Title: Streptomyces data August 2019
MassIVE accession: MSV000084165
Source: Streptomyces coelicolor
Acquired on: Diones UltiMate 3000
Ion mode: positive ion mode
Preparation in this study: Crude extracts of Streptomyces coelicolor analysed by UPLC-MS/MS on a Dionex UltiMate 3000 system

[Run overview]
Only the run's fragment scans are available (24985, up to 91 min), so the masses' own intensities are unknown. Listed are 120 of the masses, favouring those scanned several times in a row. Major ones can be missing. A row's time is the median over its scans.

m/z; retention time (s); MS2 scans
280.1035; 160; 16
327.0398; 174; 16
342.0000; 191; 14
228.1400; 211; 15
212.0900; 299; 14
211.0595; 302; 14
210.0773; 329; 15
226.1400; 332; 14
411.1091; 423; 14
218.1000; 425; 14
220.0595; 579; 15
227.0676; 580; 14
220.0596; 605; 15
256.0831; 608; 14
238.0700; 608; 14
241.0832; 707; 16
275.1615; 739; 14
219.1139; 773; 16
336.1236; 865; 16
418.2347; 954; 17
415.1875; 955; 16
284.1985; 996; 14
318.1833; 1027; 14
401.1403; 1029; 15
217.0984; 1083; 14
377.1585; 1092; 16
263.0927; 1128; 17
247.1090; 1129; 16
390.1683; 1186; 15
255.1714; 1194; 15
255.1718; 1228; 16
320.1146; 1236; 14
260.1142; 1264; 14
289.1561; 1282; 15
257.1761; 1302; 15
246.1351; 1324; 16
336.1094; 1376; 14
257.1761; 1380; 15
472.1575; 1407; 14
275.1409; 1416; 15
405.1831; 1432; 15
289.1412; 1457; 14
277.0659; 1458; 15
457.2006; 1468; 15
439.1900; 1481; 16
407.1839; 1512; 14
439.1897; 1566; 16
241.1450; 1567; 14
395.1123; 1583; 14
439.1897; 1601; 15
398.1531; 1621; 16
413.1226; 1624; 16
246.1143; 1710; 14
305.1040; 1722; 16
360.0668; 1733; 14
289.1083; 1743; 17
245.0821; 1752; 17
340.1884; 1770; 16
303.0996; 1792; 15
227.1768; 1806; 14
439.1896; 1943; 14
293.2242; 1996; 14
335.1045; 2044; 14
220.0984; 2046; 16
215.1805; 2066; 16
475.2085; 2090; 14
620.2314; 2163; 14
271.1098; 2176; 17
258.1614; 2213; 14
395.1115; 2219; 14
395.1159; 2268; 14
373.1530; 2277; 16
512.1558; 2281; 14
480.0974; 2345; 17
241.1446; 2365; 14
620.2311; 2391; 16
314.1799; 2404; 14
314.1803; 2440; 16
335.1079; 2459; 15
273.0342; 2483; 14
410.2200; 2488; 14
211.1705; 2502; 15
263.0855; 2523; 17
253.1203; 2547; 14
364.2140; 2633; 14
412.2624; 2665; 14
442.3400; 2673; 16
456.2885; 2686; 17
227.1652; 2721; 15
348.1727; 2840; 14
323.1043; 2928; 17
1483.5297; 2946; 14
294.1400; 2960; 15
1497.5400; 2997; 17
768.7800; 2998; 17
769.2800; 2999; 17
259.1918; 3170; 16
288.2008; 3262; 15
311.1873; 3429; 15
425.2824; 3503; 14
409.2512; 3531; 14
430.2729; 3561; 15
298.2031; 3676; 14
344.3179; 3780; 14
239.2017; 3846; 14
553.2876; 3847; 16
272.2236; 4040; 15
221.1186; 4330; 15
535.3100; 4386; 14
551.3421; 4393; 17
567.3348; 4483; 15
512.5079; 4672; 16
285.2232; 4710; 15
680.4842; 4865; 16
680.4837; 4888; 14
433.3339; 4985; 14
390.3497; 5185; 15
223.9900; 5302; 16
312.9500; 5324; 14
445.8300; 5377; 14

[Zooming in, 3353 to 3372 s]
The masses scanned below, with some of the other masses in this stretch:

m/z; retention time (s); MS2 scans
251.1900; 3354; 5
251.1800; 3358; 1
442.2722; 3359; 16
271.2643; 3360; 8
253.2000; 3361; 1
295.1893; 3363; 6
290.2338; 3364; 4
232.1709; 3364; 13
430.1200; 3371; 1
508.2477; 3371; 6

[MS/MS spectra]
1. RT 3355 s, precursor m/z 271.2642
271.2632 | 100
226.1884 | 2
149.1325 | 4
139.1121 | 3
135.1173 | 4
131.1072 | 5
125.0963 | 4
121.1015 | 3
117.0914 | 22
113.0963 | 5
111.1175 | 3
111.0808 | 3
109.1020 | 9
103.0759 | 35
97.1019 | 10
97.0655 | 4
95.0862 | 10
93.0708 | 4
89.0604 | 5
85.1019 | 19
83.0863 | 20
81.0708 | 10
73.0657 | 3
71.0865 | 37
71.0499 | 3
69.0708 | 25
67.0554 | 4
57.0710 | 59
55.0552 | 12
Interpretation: Likely formula C17H34O2 ([M+H]+, ion C17H35O2+). (p = 0.99). Likely class: Fatty Acyls.
Candidates for C17H34O2 [M+H]+, with the chance of each:
  Methyl hexadecanoate, CCCCCCCCCCCCCCCC(=O)OC (0.38)
  none of these (0.62)
Peaks:
  55.0552 C4H7+
  57.0710 C4H9+
  67.0554 C5H7+
  69.0708 C5H9+
  71.0499 C4H7O+
  71.0865 C5H11+
  73.0657 C4H9O+
  81.0708 C6H9+
  83.0863 C6H11+
  85.1019 C6H13+
  93.0708 C7H9+
  95.0862 C7H11+
  97.0655 C6H9O+
  97.1019 C7H13+
  103.0759 C5H11O2+
  109.1020 C8H13+
  111.0808 C7H11O+
  111.1175 C8H15+
  113.0963 C7H13O+
  117.0914 C6H13O2+
  121.1015 C9H13+
  125.0963 C8H13O+
  131.1072 C7H15O2+
  135.1173 C10H15+
  139.1121 C9H15O+
  149.1325 C11H17+
  271.2632 C17H35O2+ precursor

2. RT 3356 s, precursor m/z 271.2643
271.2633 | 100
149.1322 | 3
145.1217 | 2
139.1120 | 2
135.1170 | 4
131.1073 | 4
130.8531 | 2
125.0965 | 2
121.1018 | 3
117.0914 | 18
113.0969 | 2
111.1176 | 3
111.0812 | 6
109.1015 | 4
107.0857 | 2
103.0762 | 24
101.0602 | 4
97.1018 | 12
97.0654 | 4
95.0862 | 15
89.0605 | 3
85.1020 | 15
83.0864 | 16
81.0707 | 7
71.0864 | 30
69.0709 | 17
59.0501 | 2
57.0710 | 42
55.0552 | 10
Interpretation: Likely formula C17H34O2 ([M+H]+, ion C17H35O2+). (p = 0.98). Likely class: Fatty Acyls.
Candidates for C17H34O2 [M+H]+, with the chance of each:
  Methyl hexadecanoate, CCCCCCCCCCCCCCCC(=O)OC (0.38)
  none of these (0.62)
Peaks:
  55.0552 C4H7+
  57.0710 C4H9+
  59.0501 C3H7O+
  69.0709 C5H9+
  71.0864 C5H11+
  81.0707 C6H9+
  83.0864 C6H11+
  85.1020 C6H13+
  95.0862 C7H11+
  97.0654 C6H9O+
  97.1018 C7H13+
  101.0602 C5H9O2+
  103.0762 C5H11O2+
  107.0857 C8H11+
  109.1015 C8H13+
  111.0812 C7H11O+
  111.1176 C8H15+
  113.0969 C7H13O+
  117.0914 C6H13O2+
  121.1018 C9H13+
  125.0965 C8H13O+
  131.1073 C7H15O2+
  135.1170 C10H15+
  139.1120 C9H15O+
  145.1217 C8H17O2+
  149.1322 C11H17+
  271.2633 C17H35O2+ precursor

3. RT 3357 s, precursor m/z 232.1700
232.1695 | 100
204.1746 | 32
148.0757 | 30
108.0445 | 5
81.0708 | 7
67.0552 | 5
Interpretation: Ion formula C15H22NO+; adduct and structure open. (p = 1.00).
Peaks:
  67.0552 C5H7+
  81.0708 C6H9+
  108.0445 C6H6NO+
  148.0757 C9H10NO+ (loss of C6H12)
  204.1746 C14H22N+ (loss of CO)
  232.1695 C15H22NO+ precursor

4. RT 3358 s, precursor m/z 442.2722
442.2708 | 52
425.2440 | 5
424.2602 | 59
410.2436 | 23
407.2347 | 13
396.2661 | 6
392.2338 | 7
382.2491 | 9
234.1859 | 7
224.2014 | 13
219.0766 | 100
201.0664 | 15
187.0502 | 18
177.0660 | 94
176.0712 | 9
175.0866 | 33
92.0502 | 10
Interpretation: Best ion formula, uncertain: C25H36N3O4+. (p = 0.81).
Peaks:
  92.0502 C6H6N+
  175.0866 C10H11N2O+
  176.0712 C10H10NO2+
  177.0660 C9H9N2O2+
  187.0502 C10H7N2O2+
  201.0664 C11H9N2O2+
  219.0766 C11H11N2O3+
  224.2014 C14H26NO+
  234.1859 C15H24NO+
  382.2491 C23H32N3O2+ (loss of C2H4O2)
  392.2338 C24H30N3O2+
  396.2661 C24H34N3O2+ (loss of CH2O2)
  407.2347 C25H31N2O3+ (loss of H2O + NH3)
  410.2436 C24H32N3O3+ (loss of CH4O)
  424.2602 C25H34N3O3+ (loss of H2O)
  425.2440 C25H33N2O4+ (loss of NH3)
  442.2708 C25H36N3O4+ precursor

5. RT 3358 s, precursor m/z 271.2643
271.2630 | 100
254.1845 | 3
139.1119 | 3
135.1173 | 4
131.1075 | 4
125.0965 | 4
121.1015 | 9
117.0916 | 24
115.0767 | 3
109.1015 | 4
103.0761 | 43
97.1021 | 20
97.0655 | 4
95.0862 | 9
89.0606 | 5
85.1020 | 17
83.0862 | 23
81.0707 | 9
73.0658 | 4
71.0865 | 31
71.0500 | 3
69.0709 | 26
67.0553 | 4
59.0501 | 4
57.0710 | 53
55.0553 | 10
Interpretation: Likely formula C17H34O2 ([M+H]+, ion C17H35O2+). (p = 0.98). Likely class: Fatty Acyls.
Candidates for C17H34O2 [M+H]+, with the chance of each:
  Methyl hexadecanoate, CCCCCCCCCCCCCCCC(=O)OC (0.38)
  none of these (0.62)
Peaks:
  55.0553 C4H7+
  57.0710 C4H9+
  59.0501 C3H7O+
  67.0553 C5H7+
  69.0709 C5H9+
  71.0500 C4H7O+
  71.0865 C5H11+
  73.0658 C4H9O+
  81.0707 C6H9+
  83.0862 C6H11+
  85.1020 C6H13+
  95.0862 C7H11+
  97.0655 C6H9O+
  97.1021 C7H13+
  103.0761 C5H11O2+
  109.1015 C8H13+
  117.0916 C6H13O2+
  121.1015 C9H13+
  125.0965 C8H13O+
  131.1075 C7H15O2+
  135.1173 C10H15+
  139.1119 C9H15O+
  271.2630 C17H35O2+ precursor

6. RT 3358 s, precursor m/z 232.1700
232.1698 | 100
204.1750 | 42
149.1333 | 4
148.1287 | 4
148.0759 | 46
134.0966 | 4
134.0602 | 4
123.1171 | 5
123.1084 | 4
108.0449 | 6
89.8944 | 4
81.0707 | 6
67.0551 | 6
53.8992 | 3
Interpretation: Ion formula C15H22NO+; adduct and structure open. (p = 1.00).
Peaks:
  67.0551 C5H7+
  81.0707 C6H9+
  108.0449 C6H6NO+
  123.1171 C9H15+
  134.0602 C8H8NO+ (loss of C7H14)
  134.0966 C9H12N+ (loss of C6H10O)
  148.0759 C9H10NO+ (loss of C6H12)
  149.1333 C11H17+ (loss of C4H5NO)
  204.1750 C14H22N+ (loss of CO)
  232.1698 C15H22NO+ precursor

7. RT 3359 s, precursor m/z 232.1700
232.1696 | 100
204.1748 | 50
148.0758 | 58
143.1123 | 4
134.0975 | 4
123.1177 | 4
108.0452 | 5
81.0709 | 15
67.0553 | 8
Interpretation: Ion formula C15H22NO+; adduct and structure open. (p = 1.00).
Peaks:
  67.0553 C5H7+
  81.0709 C6H9+
  108.0452 C6H6NO+
  123.1177 C9H15+
  134.0975 C9H12N+ (loss of C6H10O)
  148.0758 C9H10NO+ (loss of C6H12)
  204.1748 C14H22N+ (loss of CO)
  232.1696 C15H22NO+ precursor

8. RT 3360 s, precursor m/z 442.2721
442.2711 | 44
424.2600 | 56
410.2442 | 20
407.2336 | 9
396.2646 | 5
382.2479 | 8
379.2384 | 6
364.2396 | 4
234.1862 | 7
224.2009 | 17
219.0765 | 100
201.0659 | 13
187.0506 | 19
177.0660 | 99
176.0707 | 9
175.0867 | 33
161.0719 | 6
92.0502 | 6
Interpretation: Best ion formula, uncertain: C25H36N3O4+. (p = 0.81).
Peaks:
  92.0502 C6H6N+
  161.0719 C9H9N2O+
  175.0867 C10H11N2O+
  176.0707 C10H10NO2+
  177.0660 C9H9N2O2+
  187.0506 C10H7N2O2+
  201.0659 C11H9N2O2+
  219.0765 C11H11N2O3+
  224.2009 C14H26NO+
  234.1862 C15H24NO+
  364.2396 C23H30N3O+ (loss of C2H6O3)
  379.2384 C24H31N2O2+ (loss of CH5NO2)
  382.2479 C23H32N3O2+ (loss of C2H4O2)
  396.2646 C24H34N3O2+ (loss of CH2O2)
  407.2336 C25H31N2O3+ (loss of H2O + NH3)
  410.2442 C24H32N3O3+ (loss of CH4O)
  424.2600 C25H34N3O3+ (loss of H2O)
  442.2711 C25H36N3O4+ precursor

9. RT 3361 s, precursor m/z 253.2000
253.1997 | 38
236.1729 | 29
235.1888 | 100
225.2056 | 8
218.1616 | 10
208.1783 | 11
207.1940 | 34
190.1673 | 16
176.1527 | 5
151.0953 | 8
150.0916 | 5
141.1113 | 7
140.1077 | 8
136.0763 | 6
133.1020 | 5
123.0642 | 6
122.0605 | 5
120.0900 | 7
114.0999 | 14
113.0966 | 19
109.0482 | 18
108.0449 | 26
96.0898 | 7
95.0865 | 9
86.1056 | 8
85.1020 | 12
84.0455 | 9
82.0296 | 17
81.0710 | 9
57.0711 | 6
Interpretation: Ion formula C15H26NO2+; adduct and structure open. What was isolated is the M+1 isotope of that ion.

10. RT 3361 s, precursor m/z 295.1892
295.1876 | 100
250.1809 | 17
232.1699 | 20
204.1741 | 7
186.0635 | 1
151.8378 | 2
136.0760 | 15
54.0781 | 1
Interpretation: Ion formula C15H28NaO4+; adduct and structure open. This ion alone may not settle the call.

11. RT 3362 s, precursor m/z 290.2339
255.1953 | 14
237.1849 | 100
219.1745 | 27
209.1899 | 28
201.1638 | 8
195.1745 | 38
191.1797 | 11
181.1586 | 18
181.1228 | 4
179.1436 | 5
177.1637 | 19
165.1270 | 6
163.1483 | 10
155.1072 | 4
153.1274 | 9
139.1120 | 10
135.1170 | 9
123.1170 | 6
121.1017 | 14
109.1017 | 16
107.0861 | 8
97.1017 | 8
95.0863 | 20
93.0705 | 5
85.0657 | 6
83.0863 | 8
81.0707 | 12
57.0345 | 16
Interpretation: Likely formula C15H28O4 ([M+NH4]+, ion C15H32NO4+). (p = 0.94).
Peaks:
  57.0345 C3H5O+
  81.0707 C6H9+
  83.0863 C6H11+
  85.0657 C5H9O+
  93.0705 C7H9+
  95.0863 C7H11+
  97.1017 C7H13+
  107.0861 C8H11+
  109.1017 C8H13+
  121.1017 C9H13+
  123.1170 C9H15+
  135.1170 C10H15+
  139.1120 C9H15O+
  153.1274 C10H17O+
  155.1072 C9H15O2+
  163.1483 C12H19+
  177.1637 C13H21+
  179.1436 C12H19O+
  181.1586 C12H21O+
  191.1797 C14H23+
  195.1745 C13H23O+
  201.1638 C15H21+
  209.1899 C14H25O+
  219.1745 C15H23O+
  237.1849 C15H25O2+ (loss of 2 H2O + NH3)
  255.1953 C15H27O3+ (loss of H2O + NH3)

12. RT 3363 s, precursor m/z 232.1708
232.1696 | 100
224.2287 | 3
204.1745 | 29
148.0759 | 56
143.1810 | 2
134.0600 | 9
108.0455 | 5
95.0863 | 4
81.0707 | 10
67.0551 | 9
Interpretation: Ion formula C15H22NO+; adduct and structure open. (p = 1.00).
Peaks:
  67.0551 C5H7+
  81.0707 C6H9+
  95.0863 C7H11+
  108.0455 C6H6NO+
  134.0600 C8H8NO+ (loss of C7H14)
  148.0759 C9H10NO+ (loss of C6H12)
  204.1745 C14H22N+ (loss of CO)
  232.1696 C15H22NO+ precursor

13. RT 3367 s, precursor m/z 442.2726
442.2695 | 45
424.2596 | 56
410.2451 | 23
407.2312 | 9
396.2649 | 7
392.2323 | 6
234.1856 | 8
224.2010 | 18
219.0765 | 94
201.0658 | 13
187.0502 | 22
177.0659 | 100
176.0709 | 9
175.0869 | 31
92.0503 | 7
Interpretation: Best ion formula, uncertain: C25H36N3O4+. (p = 0.81).
Peaks:
  92.0503 C6H6N+
  175.0869 C10H11N2O+
  176.0709 C10H10NO2+
  177.0659 C9H9N2O2+
  187.0502 C10H7N2O2+
  201.0658 C11H9N2O2+
  219.0765 C11H11N2O3+
  224.2010 C14H26NO+
  234.1856 C15H24NO+
  392.2323 C24H30N3O2+
  396.2649 C24H34N3O2+ (loss of CH2O2)
  410.2451 C24H32N3O3+ (loss of CH4O)
  424.2596 C25H34N3O3+ (loss of H2O)
  442.2695 C25H36N3O4+ precursor

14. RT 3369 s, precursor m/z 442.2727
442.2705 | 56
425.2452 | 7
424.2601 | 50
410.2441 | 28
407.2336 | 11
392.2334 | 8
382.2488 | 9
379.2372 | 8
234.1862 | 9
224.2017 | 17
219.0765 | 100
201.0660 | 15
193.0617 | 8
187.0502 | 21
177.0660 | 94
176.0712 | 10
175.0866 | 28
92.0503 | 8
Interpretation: Best ion formula, uncertain: C25H36N3O4+. (p = 0.81).
Peaks:
  92.0503 C6H6N+
  175.0866 C10H11N2O+
  176.0712 C10H10NO2+
  177.0660 C9H9N2O2+
  187.0502 C10H7N2O2+
  193.0617 C9H9N2O3+
  201.0660 C11H9N2O2+
  219.0765 C11H11N2O3+
  224.2017 C14H26NO+
  234.1862 C15H24NO+
  379.2372 C24H31N2O2+ (loss of CH5NO2)
  382.2488 C23H32N3O2+ (loss of C2H4O2)
  392.2334 C24H30N3O2+
  407.2336 C25H31N2O3+ (loss of H2O + NH3)
  410.2441 C24H32N3O3+ (loss of CH4O)
  424.2601 C25H34N3O3+ (loss of H2O)
  425.2452 C25H33N2O4+ (loss of NH3)
  442.2705 C25H36N3O4+ precursor

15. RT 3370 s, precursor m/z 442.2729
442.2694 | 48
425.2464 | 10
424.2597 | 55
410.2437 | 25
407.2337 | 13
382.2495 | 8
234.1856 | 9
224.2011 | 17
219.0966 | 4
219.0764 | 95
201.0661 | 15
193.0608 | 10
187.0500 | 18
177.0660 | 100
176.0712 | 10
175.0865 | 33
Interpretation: Best ion formula, uncertain: C25H36N3O4+. (p = 0.81).
Peaks:
  175.0865 C10H11N2O+
  176.0712 C10H10NO2+
  177.0660 C9H9N2O2+
  187.0500 C10H7N2O2+
  193.0608 C9H9N2O3+
  201.0661 C11H9N2O2+
  219.0764 C11H11N2O3+
  224.2011 C14H26NO+
  234.1856 C15H24NO+
  382.2495 C23H32N3O2+ (loss of C2H4O2)
  407.2337 C25H31N2O3+ (loss of H2O + NH3)
  410.2437 C24H32N3O3+ (loss of CH4O)
  424.2597 C25H34N3O3+ (loss of H2O)
  425.2464 C25H33N2O4+ (loss of NH3)
  442.2694 C25H36N3O4+ precursor

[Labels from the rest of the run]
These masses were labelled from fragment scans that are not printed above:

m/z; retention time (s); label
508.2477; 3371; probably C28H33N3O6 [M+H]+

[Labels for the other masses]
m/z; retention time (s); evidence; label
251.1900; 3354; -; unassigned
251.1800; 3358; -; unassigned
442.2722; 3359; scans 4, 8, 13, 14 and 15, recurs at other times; tentatively C25H36N3O4+ (perhaps background, or a peak's tail)
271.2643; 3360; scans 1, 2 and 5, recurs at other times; probably C17H34O2 [M+H]+ (perhaps background, or a peak's tail)
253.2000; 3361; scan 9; perhaps an isotope peak of C15H26NO2+
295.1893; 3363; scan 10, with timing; probably [M+Na]+ of the molecule that gives 290.2338 (C15H28O4)
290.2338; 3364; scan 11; probably C15H28O4 [M+NH4]+
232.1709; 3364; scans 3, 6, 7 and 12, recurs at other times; C15H22NO+ (perhaps background, or a peak's tail)
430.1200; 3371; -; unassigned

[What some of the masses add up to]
- At 3364 s, 2 masses probably come from one molecule, C15H28O4: 290.2338 [M+NH4]+ and 295.1893 [M+Na]+.